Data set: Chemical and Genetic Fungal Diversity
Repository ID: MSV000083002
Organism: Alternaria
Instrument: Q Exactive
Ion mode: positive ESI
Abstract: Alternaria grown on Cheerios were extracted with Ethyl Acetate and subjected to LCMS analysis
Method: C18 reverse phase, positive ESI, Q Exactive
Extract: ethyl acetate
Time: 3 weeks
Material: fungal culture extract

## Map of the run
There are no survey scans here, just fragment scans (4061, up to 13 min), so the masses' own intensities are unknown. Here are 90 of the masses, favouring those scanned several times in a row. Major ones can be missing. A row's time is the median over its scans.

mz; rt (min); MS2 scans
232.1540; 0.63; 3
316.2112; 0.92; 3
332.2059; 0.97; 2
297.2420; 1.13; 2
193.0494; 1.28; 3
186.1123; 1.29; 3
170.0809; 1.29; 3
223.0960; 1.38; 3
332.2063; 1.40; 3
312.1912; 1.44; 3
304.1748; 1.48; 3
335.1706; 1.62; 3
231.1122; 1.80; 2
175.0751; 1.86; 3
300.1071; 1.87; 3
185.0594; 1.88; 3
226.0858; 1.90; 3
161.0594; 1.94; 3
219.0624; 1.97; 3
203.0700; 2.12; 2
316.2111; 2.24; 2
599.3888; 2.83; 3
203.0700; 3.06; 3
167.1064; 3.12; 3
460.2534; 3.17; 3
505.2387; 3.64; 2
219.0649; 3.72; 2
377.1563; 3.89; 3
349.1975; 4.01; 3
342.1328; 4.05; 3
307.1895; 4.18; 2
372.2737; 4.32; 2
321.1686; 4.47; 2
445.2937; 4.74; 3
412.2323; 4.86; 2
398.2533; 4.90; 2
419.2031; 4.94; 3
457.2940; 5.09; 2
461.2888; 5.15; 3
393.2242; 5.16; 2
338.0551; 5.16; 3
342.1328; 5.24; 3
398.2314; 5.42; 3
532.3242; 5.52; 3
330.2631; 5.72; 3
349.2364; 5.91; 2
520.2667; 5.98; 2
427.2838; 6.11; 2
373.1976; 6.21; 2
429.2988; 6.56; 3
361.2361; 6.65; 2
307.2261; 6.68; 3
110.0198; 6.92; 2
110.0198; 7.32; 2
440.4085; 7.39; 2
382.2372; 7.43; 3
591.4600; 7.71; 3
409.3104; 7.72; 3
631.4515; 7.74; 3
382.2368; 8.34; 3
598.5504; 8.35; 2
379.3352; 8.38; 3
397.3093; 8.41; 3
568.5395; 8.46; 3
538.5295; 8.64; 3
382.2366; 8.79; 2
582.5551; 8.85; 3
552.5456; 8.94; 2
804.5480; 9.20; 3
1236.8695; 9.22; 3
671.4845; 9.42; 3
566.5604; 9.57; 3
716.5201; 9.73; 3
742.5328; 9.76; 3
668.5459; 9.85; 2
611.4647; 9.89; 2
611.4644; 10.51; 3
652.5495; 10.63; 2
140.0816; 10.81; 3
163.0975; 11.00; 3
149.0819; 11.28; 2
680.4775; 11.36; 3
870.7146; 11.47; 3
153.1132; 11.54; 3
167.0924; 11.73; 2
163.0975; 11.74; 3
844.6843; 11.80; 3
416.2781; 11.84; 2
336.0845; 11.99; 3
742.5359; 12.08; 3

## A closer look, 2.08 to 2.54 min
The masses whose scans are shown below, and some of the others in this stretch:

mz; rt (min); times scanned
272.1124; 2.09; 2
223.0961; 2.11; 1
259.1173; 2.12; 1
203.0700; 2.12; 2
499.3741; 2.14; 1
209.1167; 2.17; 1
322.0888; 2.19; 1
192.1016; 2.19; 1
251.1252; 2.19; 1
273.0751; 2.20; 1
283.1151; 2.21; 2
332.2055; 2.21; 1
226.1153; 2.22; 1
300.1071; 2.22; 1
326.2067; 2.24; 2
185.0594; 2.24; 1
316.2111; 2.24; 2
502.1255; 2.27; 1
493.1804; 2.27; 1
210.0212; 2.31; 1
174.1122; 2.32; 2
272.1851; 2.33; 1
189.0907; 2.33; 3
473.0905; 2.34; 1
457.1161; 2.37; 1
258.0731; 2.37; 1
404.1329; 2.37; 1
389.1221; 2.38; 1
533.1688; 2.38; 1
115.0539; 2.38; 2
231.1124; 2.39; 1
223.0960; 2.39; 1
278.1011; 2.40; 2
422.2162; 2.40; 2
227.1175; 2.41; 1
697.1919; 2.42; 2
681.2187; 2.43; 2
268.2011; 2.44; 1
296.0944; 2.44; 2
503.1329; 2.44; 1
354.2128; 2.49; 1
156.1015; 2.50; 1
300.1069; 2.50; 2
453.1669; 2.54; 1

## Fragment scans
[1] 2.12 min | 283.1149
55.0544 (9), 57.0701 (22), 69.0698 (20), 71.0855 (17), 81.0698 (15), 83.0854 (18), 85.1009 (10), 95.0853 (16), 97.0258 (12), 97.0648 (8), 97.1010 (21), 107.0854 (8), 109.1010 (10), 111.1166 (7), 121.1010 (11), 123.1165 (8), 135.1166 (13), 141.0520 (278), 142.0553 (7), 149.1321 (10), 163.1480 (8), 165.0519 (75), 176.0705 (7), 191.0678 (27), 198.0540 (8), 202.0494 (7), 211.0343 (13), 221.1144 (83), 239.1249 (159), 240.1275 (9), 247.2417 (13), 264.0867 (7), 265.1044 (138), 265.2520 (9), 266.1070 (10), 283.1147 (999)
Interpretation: Likely formula C12H20O6 ([M+Na]+, ion C12H20NaO6+).

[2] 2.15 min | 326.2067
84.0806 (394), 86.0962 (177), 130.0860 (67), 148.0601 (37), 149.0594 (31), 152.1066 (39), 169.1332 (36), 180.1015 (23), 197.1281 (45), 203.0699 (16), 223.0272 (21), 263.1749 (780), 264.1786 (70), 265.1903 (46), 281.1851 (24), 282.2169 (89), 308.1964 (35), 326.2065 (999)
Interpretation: Ion formula C16H28N3O4+; adduct and structure open. Class: Carboxylic acids and derivatives.

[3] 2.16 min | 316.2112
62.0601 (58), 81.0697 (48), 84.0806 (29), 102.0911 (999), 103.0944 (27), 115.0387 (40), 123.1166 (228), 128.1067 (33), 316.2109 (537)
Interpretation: Likely formula C16H29NO5 ([M+H]+, ion C16H30NO5+). Class: Fatty Acyls.
Chance of each structure for C16H29NO5 [M+H]+:
0.11 COC(=O)CCC(=O)OCCN1C(C)(C)CC(O)CC1(C)C
0.03 CC1(C)CC(OC(=O)CCCC(=O)O)CC(C)(C)N1CCO (in silico)
0.03 COC(=O)CCC(=O)OC1CC(C)(C)N(CCO)C(C)(C)C1 (in silico)
0.83 other

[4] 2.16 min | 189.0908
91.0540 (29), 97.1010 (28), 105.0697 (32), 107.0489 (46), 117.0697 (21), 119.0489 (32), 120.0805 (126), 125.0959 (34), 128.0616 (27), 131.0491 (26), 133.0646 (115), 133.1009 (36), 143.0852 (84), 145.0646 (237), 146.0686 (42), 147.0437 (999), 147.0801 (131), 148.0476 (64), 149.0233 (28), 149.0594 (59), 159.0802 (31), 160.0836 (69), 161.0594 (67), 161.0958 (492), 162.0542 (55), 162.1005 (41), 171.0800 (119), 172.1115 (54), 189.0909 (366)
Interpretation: The ion is best explained as C12H13O2+.

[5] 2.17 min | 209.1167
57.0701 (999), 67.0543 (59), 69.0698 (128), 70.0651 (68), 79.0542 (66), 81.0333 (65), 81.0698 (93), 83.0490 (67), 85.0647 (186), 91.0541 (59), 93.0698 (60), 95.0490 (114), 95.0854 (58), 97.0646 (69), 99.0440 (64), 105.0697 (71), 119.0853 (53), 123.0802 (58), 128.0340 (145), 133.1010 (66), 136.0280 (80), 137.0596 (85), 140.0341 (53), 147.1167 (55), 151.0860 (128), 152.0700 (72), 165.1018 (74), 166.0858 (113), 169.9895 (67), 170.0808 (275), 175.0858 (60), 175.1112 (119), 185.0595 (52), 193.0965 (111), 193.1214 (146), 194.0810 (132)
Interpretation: Ion formula C12H17O3+; adduct and structure open.

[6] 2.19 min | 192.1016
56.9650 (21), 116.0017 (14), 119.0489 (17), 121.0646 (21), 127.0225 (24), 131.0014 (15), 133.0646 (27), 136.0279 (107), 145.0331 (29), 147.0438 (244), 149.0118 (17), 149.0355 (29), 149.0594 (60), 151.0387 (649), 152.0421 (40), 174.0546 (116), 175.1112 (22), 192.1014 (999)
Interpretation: Best ion formula, uncertain: C11H14NO2+.

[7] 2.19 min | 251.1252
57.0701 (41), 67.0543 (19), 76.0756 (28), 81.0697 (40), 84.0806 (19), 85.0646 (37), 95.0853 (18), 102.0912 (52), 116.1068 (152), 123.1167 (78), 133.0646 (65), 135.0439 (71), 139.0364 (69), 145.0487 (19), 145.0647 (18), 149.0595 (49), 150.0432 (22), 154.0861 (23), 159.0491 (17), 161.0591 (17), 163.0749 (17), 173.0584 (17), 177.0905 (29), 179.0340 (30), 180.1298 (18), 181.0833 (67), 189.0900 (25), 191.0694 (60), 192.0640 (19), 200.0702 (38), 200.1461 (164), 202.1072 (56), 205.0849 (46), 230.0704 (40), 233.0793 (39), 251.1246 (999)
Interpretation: By mass alone: 123.1167 C9H15+, 116.1068 C6H14NO+, 102.0912 C5H12NO+, 81.0697 C6H9+, 57.0701 C4H9+.

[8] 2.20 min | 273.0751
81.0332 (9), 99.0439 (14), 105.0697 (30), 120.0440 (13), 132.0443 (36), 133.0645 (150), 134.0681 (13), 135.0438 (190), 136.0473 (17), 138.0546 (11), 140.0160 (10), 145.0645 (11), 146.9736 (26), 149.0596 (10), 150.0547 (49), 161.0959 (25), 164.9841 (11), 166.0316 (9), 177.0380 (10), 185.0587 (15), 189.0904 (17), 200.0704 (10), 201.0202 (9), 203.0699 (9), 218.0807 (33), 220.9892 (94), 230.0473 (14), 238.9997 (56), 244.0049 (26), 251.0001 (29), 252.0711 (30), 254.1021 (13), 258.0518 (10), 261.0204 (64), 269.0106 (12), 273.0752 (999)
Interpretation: Likely formula C15H12O5 ([M+H]+, ion C15H13O5+).

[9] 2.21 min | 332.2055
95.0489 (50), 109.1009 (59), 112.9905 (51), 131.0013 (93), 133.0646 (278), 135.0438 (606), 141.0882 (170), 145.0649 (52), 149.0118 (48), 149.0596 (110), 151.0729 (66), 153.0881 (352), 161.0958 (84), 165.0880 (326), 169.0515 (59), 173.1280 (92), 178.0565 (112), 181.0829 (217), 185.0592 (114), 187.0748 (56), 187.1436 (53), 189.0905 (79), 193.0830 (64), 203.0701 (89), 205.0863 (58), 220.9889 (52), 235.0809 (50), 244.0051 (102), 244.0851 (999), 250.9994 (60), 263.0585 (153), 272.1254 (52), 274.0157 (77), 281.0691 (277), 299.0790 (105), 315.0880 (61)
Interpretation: Best ion formula, uncertain: C16H30NO6+. A better scan would help confirm this. Much of the strong signal is not assigned to this ion.

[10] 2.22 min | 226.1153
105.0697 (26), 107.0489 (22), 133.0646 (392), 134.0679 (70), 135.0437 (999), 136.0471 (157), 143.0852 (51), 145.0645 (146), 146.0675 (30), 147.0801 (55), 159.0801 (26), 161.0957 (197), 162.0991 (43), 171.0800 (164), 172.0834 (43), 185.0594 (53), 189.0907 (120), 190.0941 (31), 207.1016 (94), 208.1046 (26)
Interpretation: Likely formula C12H16O4 ([M+H]+, ion C12H17O4+). What was isolated is the M+1 isotope of that ion.

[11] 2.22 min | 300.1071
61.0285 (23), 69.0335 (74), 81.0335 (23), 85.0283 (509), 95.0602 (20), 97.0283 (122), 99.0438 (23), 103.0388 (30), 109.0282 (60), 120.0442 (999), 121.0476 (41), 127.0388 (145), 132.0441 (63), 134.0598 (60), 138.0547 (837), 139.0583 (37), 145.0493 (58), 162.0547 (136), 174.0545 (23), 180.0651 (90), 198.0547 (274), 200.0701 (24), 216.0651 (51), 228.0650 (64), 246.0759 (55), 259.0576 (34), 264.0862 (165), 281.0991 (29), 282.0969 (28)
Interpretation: Likely formula C13H17NO7 ([M+H]+, ion C13H18NO7+).
Chance of each structure for C13H17NO7 [M+H]+:
0.36 O=C(O)c1ccccc1NC1OC(CO)C(O)C(O)C1O
0.05 anthraniloyl-O-glucose, Nc1ccccc1C(=O)OC1OC(CO)C(O)C(O)C1O
0.59 other

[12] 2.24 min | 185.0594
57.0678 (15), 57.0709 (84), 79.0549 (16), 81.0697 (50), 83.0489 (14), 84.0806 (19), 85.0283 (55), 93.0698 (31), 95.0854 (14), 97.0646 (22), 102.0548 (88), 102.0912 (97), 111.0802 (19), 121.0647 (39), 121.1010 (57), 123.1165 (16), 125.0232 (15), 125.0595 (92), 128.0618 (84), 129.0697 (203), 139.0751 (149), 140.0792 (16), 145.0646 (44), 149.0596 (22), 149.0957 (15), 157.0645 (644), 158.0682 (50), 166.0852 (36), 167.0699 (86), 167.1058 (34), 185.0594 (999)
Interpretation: Likely formula C12H8O2 ([M+H]+, ion C12H9O2+).

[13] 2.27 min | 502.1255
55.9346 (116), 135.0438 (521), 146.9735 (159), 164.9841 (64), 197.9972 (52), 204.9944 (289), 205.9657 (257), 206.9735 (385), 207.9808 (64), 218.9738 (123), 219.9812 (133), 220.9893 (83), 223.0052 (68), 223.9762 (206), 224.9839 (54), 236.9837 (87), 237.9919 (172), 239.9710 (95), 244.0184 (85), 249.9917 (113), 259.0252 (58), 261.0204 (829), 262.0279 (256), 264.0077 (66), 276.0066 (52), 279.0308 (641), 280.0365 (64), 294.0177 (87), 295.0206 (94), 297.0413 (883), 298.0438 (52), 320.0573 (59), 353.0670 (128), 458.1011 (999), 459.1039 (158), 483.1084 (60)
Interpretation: Reads as iron adduct ion (FeC16H34N2O10S+).

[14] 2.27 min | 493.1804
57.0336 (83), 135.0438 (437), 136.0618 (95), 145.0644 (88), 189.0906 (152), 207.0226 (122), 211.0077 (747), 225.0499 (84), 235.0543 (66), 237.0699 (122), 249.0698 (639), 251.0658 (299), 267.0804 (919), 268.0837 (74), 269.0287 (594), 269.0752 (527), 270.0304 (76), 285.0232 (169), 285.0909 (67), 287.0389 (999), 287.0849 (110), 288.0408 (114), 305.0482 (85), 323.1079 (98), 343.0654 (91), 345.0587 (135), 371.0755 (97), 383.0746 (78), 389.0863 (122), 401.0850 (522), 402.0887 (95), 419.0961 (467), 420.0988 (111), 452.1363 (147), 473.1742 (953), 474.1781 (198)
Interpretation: Precursor loses HF to 473.1742. By mass alone: 136.0618 C5H6N5+, 57.0336 C3H5O+.

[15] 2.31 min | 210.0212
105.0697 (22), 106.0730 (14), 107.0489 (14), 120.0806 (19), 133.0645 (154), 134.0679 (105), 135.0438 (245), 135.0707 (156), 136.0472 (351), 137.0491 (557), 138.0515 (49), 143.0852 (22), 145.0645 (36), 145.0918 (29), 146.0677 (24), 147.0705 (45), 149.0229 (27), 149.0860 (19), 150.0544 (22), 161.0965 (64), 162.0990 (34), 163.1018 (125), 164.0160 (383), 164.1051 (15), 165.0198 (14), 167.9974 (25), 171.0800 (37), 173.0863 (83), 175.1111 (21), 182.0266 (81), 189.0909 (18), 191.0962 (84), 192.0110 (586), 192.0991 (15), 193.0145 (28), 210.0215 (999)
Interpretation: Best ion formula, uncertain: C9H8NO3S+.

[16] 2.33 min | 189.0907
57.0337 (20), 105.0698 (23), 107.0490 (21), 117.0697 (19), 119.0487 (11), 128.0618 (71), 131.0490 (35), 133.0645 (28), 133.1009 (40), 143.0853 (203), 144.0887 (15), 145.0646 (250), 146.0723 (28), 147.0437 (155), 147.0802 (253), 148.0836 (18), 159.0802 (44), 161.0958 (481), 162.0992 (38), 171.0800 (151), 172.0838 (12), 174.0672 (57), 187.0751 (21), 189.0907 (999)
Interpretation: Ion formula C12H13O2+; adduct and structure open.

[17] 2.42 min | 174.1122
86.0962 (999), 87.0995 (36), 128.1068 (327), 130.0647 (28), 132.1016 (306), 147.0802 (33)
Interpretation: [M+H]+, C8H15NO3, CC(=O)NC(CC(C)C)C(=O)O, N-acetyl-l-leucine [level 2] Could also be N-Acetyl-D-allo-isoleucine (CCC(C)C(N=C(C)O)C(=O)O). (Organic acids and derivatives / Carboxylic acids and derivatives)

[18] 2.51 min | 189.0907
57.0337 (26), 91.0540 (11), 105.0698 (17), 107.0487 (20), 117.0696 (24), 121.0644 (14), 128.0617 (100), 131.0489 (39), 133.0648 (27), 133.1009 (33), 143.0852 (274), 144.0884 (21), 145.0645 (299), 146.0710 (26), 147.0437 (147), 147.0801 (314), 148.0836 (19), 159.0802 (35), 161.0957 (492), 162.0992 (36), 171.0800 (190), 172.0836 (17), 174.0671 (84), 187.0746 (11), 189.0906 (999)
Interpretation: Ion formula C12H13O2+; adduct and structure open.

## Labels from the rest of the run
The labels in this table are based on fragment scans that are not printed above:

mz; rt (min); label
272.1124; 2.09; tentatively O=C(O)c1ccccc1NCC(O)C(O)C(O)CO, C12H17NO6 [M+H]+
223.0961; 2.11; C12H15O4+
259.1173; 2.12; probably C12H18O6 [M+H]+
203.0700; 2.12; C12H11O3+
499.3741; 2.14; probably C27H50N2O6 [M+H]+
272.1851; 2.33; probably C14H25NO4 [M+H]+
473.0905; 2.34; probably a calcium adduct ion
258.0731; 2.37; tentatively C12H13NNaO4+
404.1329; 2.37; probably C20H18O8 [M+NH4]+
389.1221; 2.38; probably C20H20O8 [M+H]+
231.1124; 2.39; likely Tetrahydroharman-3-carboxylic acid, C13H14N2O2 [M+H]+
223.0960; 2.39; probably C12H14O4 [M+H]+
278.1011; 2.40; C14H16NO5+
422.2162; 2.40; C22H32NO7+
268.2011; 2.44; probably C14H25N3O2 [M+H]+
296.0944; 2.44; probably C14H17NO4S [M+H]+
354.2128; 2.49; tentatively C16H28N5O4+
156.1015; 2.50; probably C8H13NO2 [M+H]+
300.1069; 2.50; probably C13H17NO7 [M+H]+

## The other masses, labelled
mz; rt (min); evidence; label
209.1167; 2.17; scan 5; C12H17O3+
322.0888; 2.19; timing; probably [M+Na]+ of the molecule that gives 300.1071 (C13H17NO7)
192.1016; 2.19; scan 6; tentatively C11H14NO2+
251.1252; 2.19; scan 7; unknown
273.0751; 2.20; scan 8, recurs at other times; probably C15H12O5 [M+H]+ (perhaps background, or a peak's tail)
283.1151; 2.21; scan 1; probably C12H20O6 [M+Na]+
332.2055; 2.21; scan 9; tentatively C16H30NO6+ (the spectrum may be mixed)
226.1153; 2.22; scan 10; perhaps an isotope peak of C12H17O4+
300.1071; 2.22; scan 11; probably C13H17NO7 [M+H]+
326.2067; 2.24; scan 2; C16H28N3O4+
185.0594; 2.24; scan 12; probably C12H8O2 [M+H]+
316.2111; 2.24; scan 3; probably C16H29NO5 [M+H]+
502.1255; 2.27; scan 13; probably an iron adduct ion
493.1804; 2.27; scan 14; unknown
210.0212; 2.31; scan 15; tentatively C9H8NO3S+
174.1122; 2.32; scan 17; putatively N-acetyl-l-leucine or an isomer, C8H15NO3 [M+H]+
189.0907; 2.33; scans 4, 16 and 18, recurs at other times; C12H13O2+ (perhaps background, or a peak's tail)
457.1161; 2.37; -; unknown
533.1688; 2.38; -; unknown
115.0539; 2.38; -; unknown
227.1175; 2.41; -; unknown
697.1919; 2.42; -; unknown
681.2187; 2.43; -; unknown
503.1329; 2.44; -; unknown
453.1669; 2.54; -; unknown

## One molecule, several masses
- At 2.22 min, 2 masses probably come from one molecule, C13H17NO7: 300.1071 [M+H]+ and 322.0888 [M+Na]+.